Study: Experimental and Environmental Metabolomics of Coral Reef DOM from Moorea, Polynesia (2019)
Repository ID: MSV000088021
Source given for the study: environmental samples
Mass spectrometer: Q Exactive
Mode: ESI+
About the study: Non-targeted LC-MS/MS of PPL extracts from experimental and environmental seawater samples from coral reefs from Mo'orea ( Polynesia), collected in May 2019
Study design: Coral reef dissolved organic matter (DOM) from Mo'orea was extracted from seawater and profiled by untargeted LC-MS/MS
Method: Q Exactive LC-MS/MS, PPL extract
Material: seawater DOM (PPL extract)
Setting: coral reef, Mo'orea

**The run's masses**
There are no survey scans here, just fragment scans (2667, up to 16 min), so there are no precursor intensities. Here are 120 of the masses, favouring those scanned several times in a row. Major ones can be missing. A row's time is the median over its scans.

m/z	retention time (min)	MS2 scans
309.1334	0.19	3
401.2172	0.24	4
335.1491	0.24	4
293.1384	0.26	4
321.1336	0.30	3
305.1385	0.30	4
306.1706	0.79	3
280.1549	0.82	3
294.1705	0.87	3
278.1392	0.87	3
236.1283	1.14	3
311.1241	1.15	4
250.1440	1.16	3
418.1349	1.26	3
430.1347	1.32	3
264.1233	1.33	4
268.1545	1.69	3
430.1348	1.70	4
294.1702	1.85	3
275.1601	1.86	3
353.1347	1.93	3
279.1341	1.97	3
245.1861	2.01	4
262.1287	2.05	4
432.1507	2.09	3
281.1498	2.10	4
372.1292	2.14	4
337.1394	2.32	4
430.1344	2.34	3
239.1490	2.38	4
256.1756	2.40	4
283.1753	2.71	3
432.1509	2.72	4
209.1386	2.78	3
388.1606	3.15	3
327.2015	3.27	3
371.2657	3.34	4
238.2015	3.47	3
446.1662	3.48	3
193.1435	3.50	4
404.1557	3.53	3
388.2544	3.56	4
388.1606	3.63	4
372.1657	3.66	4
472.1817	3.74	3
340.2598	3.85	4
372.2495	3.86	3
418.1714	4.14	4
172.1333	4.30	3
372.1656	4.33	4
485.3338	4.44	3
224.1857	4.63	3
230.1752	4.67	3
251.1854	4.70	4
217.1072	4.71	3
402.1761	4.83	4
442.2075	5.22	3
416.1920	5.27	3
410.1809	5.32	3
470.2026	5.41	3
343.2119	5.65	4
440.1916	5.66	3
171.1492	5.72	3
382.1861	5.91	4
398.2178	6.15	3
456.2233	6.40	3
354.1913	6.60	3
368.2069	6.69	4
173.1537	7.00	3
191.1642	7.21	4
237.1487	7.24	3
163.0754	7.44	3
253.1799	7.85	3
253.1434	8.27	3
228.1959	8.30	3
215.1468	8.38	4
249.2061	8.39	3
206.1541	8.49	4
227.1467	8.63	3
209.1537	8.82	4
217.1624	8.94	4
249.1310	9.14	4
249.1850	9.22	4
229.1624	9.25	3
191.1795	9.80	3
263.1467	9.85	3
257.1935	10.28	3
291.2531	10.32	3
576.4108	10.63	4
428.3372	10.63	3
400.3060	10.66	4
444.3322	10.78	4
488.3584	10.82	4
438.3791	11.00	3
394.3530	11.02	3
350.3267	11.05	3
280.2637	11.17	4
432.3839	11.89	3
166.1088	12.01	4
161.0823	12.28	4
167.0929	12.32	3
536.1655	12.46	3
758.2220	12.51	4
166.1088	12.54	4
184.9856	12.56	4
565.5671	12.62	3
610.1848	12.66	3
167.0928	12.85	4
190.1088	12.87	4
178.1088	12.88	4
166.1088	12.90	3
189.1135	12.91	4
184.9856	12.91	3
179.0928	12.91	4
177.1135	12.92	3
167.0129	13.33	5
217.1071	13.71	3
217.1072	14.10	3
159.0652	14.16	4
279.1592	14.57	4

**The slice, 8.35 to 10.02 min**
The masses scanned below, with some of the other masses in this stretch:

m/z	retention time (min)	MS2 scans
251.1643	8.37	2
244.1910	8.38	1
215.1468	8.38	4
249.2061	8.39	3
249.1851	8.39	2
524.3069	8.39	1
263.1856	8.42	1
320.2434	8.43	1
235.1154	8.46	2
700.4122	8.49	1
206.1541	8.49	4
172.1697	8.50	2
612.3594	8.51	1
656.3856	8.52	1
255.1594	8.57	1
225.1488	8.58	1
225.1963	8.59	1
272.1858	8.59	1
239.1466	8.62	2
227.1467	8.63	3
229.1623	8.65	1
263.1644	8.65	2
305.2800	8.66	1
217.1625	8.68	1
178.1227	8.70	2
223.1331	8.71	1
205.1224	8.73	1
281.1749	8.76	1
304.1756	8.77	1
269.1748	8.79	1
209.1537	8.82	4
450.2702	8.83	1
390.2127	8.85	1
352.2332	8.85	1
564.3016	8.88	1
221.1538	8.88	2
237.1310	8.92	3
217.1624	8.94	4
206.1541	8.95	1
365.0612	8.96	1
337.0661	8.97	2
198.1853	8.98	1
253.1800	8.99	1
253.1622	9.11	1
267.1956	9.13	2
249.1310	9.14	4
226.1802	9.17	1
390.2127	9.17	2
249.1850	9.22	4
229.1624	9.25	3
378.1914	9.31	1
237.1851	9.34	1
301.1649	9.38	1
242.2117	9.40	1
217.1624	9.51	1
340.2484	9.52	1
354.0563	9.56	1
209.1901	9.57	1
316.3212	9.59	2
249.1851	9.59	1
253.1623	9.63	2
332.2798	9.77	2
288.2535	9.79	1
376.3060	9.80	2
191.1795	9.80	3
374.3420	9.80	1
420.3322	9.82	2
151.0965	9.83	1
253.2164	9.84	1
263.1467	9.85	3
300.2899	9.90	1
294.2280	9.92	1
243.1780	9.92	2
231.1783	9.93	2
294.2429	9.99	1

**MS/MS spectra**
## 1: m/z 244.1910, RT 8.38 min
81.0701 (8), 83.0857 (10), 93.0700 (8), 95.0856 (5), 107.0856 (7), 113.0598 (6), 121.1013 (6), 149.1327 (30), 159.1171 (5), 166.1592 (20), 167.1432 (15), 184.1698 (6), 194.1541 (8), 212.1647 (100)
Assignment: Ion C13H26NO3+, likely [M+H]+ of C13H25NO3; structure open.
Peak assignments:
m/z 81.0701 C6H9+
m/z 83.0857 C6H11+
m/z 93.0700 C7H9+
m/z 95.0856 C7H11+
m/z 107.0856 C8H11+
m/z 113.0598 C6H9O2+
m/z 121.1013 C9H13+
m/z 149.1327 C11H17+
m/z 159.1171 C12H15+
m/z 166.1592 C11H20N+
m/z 167.1432 C11H19O+
m/z 184.1698 C11H22NO+
m/z 194.1541 C12H20NO+
m/z 212.1647 C12H22NO2+

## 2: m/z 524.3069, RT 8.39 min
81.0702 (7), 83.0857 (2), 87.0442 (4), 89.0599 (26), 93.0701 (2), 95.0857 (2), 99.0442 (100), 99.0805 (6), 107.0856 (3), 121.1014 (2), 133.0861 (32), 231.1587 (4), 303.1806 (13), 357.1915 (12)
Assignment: Ion C24H46NO11+, likely [M+NH4]+ of C24H42O11; structure open. Likely class: Organooxygen compounds.
Peak assignments:
m/z 81.0702 C6H9+
m/z 87.0442 C4H7O2+
m/z 89.0599 C4H9O2+
m/z 99.0442 C5H7O2+
m/z 99.0805 C6H11O+
m/z 133.0861 C6H13O3+
m/z 231.1587 C12H23O4+
m/z 303.1806 C15H27O6+

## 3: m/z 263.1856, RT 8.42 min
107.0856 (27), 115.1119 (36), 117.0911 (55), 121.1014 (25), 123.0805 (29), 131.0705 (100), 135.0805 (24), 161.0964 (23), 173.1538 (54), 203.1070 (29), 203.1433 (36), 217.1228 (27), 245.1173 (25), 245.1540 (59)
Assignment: Tentative composition C13H27O5+.
Peak assignments:
m/z 107.0856 C8H11+
m/z 115.1119 C7H15O+
m/z 117.0911 C6H13O2+
m/z 121.1014 C9H13+
m/z 123.0805 C8H11O+
m/z 131.0705 C6H11O3+
m/z 135.0805 C9H11O+
m/z 161.0964 C11H13O+
m/z 173.1538 C10H21O2+

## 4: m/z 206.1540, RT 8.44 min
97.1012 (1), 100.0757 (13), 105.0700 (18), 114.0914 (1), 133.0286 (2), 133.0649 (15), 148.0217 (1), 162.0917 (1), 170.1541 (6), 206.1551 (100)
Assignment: Ion C13H20NO+, likely [M+H]+ of C13H19NO; structure open.
Peak assignments:
m/z 97.1012 C7H13+
m/z 100.0757 C5H10NO+
m/z 105.0700 C8H9+
m/z 114.0914 C6H12NO+
m/z 133.0649 C9H9O+
m/z 206.1551 C13H20NO+ (precursor)

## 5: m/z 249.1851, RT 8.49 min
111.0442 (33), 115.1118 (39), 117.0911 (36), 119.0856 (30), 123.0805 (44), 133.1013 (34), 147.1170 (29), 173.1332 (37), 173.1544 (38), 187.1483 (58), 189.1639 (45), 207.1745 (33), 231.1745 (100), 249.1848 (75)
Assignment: Ion C16H25O2+, likely [M+H]+ of C16H24O2; structure open.
Peak assignments:
m/z 111.0442 C6H7O2+
m/z 115.1118 C7H15O+
m/z 117.0911 C6H13O2+
m/z 119.0856 C9H11+
m/z 123.0805 C8H11O+
m/z 133.1013 C10H13+
m/z 147.1170 C11H15+
m/z 173.1332 C13H17+
m/z 173.1544 C10H21O2+
m/z 187.1483 C14H19+
m/z 189.1639 C14H21+
m/z 207.1745 C14H23O+
m/z 231.1745 C16H23O+
m/z 249.1848 C16H25O2+ (precursor)

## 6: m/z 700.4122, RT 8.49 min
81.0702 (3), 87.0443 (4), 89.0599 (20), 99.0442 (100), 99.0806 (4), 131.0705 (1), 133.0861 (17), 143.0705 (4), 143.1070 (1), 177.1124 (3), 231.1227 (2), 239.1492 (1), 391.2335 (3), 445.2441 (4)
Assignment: Ion C32H62NO15+, likely [M+NH4]+ of C32H58O15; structure open. Likely class: Carboxylic acids and derivatives.
Peak assignments:
m/z 89.0599 C4H9O2+
m/z 99.0442 C5H7O2+
m/z 99.0806 C6H11O+
m/z 133.0861 C6H13O3+
m/z 143.0705 C7H11O3+

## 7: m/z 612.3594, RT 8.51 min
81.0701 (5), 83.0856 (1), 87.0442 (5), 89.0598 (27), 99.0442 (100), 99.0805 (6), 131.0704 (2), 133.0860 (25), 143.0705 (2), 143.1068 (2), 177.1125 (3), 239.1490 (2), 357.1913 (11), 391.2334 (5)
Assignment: Ion C28H54NO13+, likely [M+NH4]+ of C28H50O13; structure open. Likely class: Carboxylic acids and derivatives.
Peak assignments:
m/z 81.0701 C6H9+
m/z 87.0442 C4H7O2+
m/z 89.0598 C4H9O2+
m/z 99.0442 C5H7O2+
m/z 99.0805 C6H11O+
m/z 133.0860 C6H13O3+
m/z 391.2334 C19H35O8+

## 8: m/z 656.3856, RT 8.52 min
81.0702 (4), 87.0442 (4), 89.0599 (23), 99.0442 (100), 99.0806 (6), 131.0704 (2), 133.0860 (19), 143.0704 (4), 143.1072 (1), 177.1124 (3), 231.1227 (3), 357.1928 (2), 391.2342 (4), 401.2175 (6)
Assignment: Ion C30H58NO14+, likely [M+NH4]+ of C30H54O14; structure open. Likely class: Carboxylic acids and derivatives.
Peak assignments:
m/z 81.0702 C6H9+
m/z 89.0599 C4H9O2+
m/z 99.0442 C5H7O2+
m/z 99.0806 C6H11O+
m/z 133.0860 C6H13O3+
m/z 143.0704 C7H11O3+

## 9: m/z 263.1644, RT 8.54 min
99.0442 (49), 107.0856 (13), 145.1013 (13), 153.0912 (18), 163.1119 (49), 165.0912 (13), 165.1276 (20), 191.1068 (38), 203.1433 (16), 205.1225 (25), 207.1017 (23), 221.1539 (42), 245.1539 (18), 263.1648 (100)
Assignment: Composition C16H23O3+; not identified further.
Peak assignments:
m/z 99.0442 C5H7O2+
m/z 107.0856 C8H11+
m/z 145.1013 C11H13+
m/z 153.0912 C9H13O2+
m/z 163.1119 C11H15O+
m/z 165.0912 C10H13O2+
m/z 165.1276 C11H17O+
m/z 191.1068 C12H15O2+
m/z 203.1433 C14H19O+
m/z 205.1225 C13H17O2+
m/z 207.1017 C12H15O3+
m/z 221.1539 C14H21O2+
m/z 245.1539 C16H21O2+
m/z 263.1648 C16H23O3+ (precursor)

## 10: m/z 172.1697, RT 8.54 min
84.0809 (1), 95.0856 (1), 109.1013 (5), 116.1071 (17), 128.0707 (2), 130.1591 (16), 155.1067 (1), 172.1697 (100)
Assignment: Ion C10H22NO+, likely [M+H]+ of C10H21NO; structure open.
Peak assignments:
m/z 84.0809 C5H10N+
m/z 109.1013 C8H13+
m/z 116.1071 C6H14NO+
m/z 130.1591 C8H20N+
m/z 172.1697 C10H22NO+ (precursor)
Candidates for C10H21NO [M+H]+, with the chance of each:
N,N-Dibutylacetamide, CCCCN(CCCC)C(C)=O 14%
not listed 86%

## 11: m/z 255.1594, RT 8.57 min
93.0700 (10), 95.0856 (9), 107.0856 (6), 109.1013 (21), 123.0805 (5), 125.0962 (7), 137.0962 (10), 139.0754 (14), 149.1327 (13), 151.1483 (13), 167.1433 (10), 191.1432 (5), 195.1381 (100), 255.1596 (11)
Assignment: Composition C14H23O4+; not identified further.
Peak assignments:
m/z 93.0700 C7H9+
m/z 95.0856 C7H11+
m/z 107.0856 C8H11+
m/z 109.1013 C8H13+
m/z 123.0805 C8H11O+
m/z 125.0962 C8H13O+
m/z 137.0962 C9H13O+
m/z 139.0754 C8H11O2+
m/z 149.1327 C11H17+
m/z 151.1483 C11H19+
m/z 167.1433 C11H19O+
m/z 191.1432 C13H19O+
m/z 195.1381 C12H19O2+
m/z 255.1596 C14H23O4+ (precursor)

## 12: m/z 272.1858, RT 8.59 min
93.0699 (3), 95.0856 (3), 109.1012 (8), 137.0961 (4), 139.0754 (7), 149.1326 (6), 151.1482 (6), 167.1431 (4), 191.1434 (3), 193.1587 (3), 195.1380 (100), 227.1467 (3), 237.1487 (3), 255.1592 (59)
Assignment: Composition C14H26NO4+; not identified further.
Peak assignments:
m/z 109.1012 C8H13+
m/z 139.0754 C8H11O2+
m/z 149.1326 C11H17+
m/z 151.1482 C11H19+
m/z 195.1380 C12H19O2+
m/z 255.1592 C14H23O4+

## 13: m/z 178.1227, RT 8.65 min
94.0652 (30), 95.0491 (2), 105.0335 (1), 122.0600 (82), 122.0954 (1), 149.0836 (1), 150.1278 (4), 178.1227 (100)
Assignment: Ion C11H16NO+, likely [M+H]+ of C11H15NO; structure open. Likely class: Benzene and substituted derivatives.
Peak assignments:
m/z 94.0652 C6H8N+
m/z 122.0600 C7H8NO+
m/z 150.1278 C10H16N+
m/z 178.1227 C11H16NO+ (precursor)

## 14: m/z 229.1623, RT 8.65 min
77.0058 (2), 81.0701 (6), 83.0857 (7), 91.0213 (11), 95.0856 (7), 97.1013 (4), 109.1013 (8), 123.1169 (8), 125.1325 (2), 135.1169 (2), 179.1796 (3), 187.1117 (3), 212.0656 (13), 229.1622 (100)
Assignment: Tentative composition C13H25OS+.
Peak assignments:
m/z 77.0058 C2H5OS+
m/z 81.0701 C6H9+
m/z 83.0857 C6H11+
m/z 91.0213 C3H7OS+
m/z 95.0856 C7H11+
m/z 97.1013 C7H13+
m/z 109.1013 C8H13+
m/z 123.1169 C9H15+
m/z 125.1325 C9H17+
m/z 135.1169 C10H15+
m/z 179.1796 C13H23+
m/z 229.1622 C13H25OS+ (precursor)

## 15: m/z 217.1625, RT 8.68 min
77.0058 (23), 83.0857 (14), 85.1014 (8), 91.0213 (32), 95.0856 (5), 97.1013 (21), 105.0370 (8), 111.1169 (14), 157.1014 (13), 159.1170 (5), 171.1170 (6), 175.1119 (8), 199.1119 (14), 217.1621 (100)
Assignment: Ion C12H25OS+, likely [M+H]+ of C12H24OS; structure open.
Peak assignments:
m/z 77.0058 C2H5OS+
m/z 83.0857 C6H11+
m/z 85.1014 C6H13+
m/z 91.0213 C3H7OS+
m/z 95.0856 C7H11+
m/z 97.1013 C7H13+
m/z 105.0370 C4H9OS+
m/z 111.1169 C8H15+
m/z 217.1621 C12H25OS+ (precursor)

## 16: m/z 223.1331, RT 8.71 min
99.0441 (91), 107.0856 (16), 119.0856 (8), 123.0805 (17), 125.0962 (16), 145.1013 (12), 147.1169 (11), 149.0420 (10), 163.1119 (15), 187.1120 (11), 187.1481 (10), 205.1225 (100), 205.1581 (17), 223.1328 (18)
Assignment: Composition C13H19O3+; not identified further.
Peak assignments:
m/z 99.0441 C5H7O2+
m/z 107.0856 C8H11+
m/z 119.0856 C9H11+
m/z 123.0805 C8H11O+
m/z 125.0962 C8H13O+
m/z 145.1013 C11H13+
m/z 147.1169 C11H15+
m/z 163.1119 C11H15O+
m/z 187.1120 C13H15O+
m/z 205.1225 C13H17O2+
m/z 223.1328 C13H19O3+ (precursor)

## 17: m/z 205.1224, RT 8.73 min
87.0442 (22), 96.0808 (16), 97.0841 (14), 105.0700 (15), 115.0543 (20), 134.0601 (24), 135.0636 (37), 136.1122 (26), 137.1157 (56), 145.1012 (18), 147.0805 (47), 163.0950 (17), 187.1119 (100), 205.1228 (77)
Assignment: Composition C13H17O2+; not identified further.
Peak assignments:
m/z 87.0442 C4H7O2+
m/z 105.0700 C8H9+
m/z 115.0543 C9H7+
m/z 145.1012 C11H13+
m/z 147.0805 C10H11O+
m/z 187.1119 C13H15O+
m/z 205.1228 C13H17O2+ (precursor)

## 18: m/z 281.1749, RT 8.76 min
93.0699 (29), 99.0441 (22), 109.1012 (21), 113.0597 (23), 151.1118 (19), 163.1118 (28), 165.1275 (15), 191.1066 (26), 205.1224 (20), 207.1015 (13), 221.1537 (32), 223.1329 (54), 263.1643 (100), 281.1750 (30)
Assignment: Composition C16H25O4+; not identified further.
Peak assignments:
m/z 93.0699 C7H9+
m/z 99.0441 C5H7O2+
m/z 109.1012 C8H13+
m/z 113.0597 C6H9O2+
m/z 151.1118 C10H15O+
m/z 163.1118 C11H15O+
m/z 165.1275 C11H17O+
m/z 191.1066 C12H15O2+
m/z 205.1224 C13H17O2+
m/z 207.1015 C12H15O3+
m/z 221.1537 C14H21O2+
m/z 223.1329 C13H19O3+
m/z 263.1643 C16H23O3+
m/z 281.1750 C16H25O4+ (precursor)

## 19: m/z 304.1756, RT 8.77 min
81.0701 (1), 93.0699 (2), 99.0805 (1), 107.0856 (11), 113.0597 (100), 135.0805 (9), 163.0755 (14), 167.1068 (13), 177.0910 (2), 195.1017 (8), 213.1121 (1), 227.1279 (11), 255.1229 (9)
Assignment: Composition C14H26NO6+; not identified further.
Peak assignments:
m/z 107.0856 C8H11+
m/z 113.0597 C6H9O2+
m/z 135.0805 C9H11O+
m/z 163.0755 C10H11O2+
m/z 167.1068 C10H15O2+
m/z 195.1017 C11H15O3+
m/z 227.1279 C12H19O4+
m/z 255.1229 C13H19O5+

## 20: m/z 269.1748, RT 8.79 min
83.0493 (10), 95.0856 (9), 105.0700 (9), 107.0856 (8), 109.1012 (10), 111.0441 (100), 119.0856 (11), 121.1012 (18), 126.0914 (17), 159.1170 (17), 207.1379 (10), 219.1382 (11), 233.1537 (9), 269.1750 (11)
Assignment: Ion C15H25O4+, likely [M+H]+ of C15H24O4; structure open.
Peak assignments:
m/z 83.0493 C5H7O+
m/z 95.0856 C7H11+
m/z 105.0700 C8H9+
m/z 107.0856 C8H11+
m/z 109.1012 C8H13+
m/z 111.0441 C6H7O2+
m/z 119.0856 C9H11+
m/z 121.1012 C9H13+
m/z 159.1170 C12H15+
m/z 207.1379 C13H19O2+
m/z 219.1382 C14H19O2+
m/z 233.1537 C15H21O2+
m/z 269.1750 C15H25O4+ (precursor)

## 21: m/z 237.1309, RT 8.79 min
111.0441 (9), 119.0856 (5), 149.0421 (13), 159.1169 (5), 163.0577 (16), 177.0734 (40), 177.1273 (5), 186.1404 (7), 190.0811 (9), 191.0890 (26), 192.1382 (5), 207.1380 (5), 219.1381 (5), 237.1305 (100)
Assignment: Composition C14H21OS+; not identified further.
Peak assignments:
m/z 119.0856 C9H11+
m/z 149.0421 C9H9S+
m/z 159.1169 C12H15+
m/z 163.0577 C10H11S+
m/z 177.0734 C11H13S+
m/z 177.1273 C12H17O+
m/z 186.1404 C14H18+•
m/z 190.0811 C12H14S+•
m/z 191.0890 C12H15S+
m/z 237.1305 C14H21OS+ (precursor)

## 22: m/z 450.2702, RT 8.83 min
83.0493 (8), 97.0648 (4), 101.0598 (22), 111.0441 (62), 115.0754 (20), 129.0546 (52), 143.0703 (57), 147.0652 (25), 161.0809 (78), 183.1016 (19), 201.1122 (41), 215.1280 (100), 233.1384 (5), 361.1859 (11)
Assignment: Ion C21H40NO9+, likely [M+NH4]+ of C21H36O9; structure open.
Peak assignments:
m/z 83.0493 C5H7O+
m/z 97.0648 C6H9O+
m/z 101.0598 C5H9O2+
m/z 111.0441 C6H7O2+
m/z 115.0754 C6H11O2+
m/z 129.0546 C6H9O3+
m/z 143.0703 C7H11O3+
m/z 147.0652 C6H11O4+
m/z 161.0809 C7H13O4+
m/z 183.1016 C10H15O3+
m/z 201.1122 C10H17O4+
m/z 215.1280 C11H19O4+
m/z 233.1384 C11H21O5+
m/z 361.1859 C17H29O8+

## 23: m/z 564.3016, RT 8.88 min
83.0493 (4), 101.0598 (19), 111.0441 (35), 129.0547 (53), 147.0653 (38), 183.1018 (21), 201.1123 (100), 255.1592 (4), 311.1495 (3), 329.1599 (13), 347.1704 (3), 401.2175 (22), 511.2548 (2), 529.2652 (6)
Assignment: Ion C26H46NO12+, likely [M+NH4]+ of C26H42O12; structure open. Likely class: Carboxylic acids and derivatives.
Peak assignments:
m/z 101.0598 C5H9O2+
m/z 111.0441 C6H7O2+
m/z 129.0547 C6H9O3+
m/z 147.0653 C6H11O4+
m/z 183.1018 C10H15O3+
m/z 201.1123 C10H17O4+
m/z 329.1599 C16H25O7+
m/z 401.2175 C20H33O8+
m/z 529.2652 C26H41O11+
Candidates for C26H42O12 [M+NH4]+, with the chance of each:
O=C(O)CCCCC(=O)OCCCCOC(=O)CCCCC(=O)OCCCCOC(=O)CCCCC(=O)O (in silico) 18%
not listed 82%

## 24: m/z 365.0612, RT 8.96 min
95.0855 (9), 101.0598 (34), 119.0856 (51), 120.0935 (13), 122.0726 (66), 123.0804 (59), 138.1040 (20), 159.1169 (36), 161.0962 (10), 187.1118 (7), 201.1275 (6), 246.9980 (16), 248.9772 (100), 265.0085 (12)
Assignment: Candidate ion formulas, none certain: C18H18ClO4S+, score 0.32; C15H18BrN4O2+, score 0.16; C19H18KO3S+, score 0.10. Low-mass fragments fit 159.1169 C12H15+, 123.0804 C8H11O+, 119.0856 C9H11+, 101.0598 C5H9O2+, 95.0855 C7H11+.

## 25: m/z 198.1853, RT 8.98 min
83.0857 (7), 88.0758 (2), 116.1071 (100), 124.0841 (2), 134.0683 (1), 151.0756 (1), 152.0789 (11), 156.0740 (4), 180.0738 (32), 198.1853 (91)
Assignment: Tentatively N-cyclohexylhexanamide, CCCCCC(=O)NC1CCCCC1 (C12H23NO, [M+H]+).
Peak assignments:
m/z 83.0857 C6H11+
m/z 116.1071 C6H14NO+
m/z 198.1853 C12H24NO+ (precursor)
Candidates for C12H23NO [M+H]+, with the chance of each:
N-cyclohexylhexanamide, CCCCCC(=O)NC1CCCCC1 59%
not listed 41%

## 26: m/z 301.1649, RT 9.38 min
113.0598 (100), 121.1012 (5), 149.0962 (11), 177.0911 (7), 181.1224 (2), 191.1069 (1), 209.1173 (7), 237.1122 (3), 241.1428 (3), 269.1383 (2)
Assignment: Ion C15H25O6+, likely [M+H]+ of C15H24O6; structure open.
Peak assignments:
m/z 113.0598 C6H9O2+
m/z 121.1012 C9H13+
m/z 149.0962 C10H13O+
m/z 209.1173 C12H17O3+

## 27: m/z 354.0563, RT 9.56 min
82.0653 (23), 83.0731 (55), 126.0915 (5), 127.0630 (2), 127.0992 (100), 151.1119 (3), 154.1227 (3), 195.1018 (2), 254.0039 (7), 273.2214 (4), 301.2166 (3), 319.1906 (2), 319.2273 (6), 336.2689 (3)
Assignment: Candidate ion formulas, none certain: C16H17ClNO4S+, score 0.30; C9H18NNaO10P+, score 0.11. Low-mass fragments fit 82.0653 C5H8N+.

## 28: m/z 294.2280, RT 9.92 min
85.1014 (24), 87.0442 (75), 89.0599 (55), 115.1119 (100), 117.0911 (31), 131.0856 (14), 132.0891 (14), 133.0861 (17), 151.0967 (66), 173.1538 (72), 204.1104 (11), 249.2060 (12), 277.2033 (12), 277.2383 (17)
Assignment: Candidate ion formulas, none certain: C14H32NO5+, score 0.78. Assuming C14H32NO5+: assigned product ions: 249.2060 C13H29O4+, 173.1538 C10H21O2+, 151.0967 C6H15O4+, 133.0861 C6H13O3+, 131.0856 C10H11+, 117.0911 C6H13O2+, 115.1119 C7H15O+, 89.0599 C4H9O2+, 87.0442 C4H7O2+, 85.1014 C6H13+. Losses from the precursor: CH3NO to 249.2060.

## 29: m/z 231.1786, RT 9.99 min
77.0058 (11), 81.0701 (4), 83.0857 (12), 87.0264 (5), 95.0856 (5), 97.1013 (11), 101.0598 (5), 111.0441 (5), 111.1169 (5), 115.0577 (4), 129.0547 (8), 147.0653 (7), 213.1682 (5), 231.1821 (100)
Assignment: Losses from the precursor: H2O to 213.1682. Low-mass fragments fit 111.1169 C8H15+, 97.1013 C7H13+, 83.0857 C6H11+.

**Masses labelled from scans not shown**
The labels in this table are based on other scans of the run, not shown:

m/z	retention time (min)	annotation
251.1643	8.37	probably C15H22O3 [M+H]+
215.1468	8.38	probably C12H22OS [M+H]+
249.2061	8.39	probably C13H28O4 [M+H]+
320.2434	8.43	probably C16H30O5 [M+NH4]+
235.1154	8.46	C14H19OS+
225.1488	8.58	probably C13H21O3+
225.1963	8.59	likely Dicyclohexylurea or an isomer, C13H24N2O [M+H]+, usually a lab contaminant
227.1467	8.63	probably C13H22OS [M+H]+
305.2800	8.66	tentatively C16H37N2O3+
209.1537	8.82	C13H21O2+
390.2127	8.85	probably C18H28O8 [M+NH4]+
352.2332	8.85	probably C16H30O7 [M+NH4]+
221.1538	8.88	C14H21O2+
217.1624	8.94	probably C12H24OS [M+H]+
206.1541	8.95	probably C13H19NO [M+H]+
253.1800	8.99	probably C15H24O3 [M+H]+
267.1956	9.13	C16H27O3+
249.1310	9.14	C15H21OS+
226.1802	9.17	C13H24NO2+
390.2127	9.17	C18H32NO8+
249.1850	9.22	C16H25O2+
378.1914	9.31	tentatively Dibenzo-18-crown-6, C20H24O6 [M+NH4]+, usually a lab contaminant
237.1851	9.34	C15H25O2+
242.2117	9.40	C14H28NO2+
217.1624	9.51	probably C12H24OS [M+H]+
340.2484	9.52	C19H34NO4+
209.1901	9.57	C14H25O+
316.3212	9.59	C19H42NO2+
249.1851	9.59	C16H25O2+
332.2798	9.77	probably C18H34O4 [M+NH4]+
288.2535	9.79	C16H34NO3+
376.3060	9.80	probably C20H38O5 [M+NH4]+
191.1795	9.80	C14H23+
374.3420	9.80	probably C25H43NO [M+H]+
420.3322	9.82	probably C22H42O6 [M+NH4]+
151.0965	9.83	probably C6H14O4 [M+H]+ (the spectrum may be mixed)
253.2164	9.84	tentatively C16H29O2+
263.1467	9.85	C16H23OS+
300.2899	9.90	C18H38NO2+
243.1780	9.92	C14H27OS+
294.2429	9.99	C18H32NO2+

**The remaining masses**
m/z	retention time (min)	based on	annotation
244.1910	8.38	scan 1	probably C13H25NO3 [M+H]+
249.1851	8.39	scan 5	probably C16H24O2 [M+H]+
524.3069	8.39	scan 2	probably C24H42O11 [M+NH4]+
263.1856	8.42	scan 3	tentatively C13H27O5+
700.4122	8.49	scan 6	probably C32H58O15 [M+NH4]+
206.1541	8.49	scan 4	probably C13H19NO [M+H]+
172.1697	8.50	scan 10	probably C10H21NO [M+H]+
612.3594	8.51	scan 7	probably C28H50O13 [M+NH4]+
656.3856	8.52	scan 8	probably C30H54O14 [M+NH4]+
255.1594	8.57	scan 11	C14H23O4+
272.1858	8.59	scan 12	C14H26NO4+
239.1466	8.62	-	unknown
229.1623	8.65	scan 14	tentatively C13H25OS+
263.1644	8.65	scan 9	C16H23O3+
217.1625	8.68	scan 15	probably C12H24OS [M+H]+
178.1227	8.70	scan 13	probably C11H15NO [M+H]+
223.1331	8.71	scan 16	C13H19O3+
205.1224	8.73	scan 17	C13H17O2+
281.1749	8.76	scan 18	C16H25O4+
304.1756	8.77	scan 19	C14H26NO6+
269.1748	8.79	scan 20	probably C15H24O4 [M+H]+
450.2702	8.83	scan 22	probably C21H36O9 [M+NH4]+
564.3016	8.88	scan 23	probably C26H42O12 [M+NH4]+
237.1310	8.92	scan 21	C14H21OS+
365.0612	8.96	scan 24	unknown
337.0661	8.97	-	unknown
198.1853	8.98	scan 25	tentatively N-cyclohexylhexanamide, C12H23NO [M+H]+
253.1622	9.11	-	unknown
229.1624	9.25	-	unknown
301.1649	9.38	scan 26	probably C15H24O6 [M+H]+
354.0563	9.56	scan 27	unknown
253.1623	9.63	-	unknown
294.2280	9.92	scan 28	unknown
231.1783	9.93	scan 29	unknown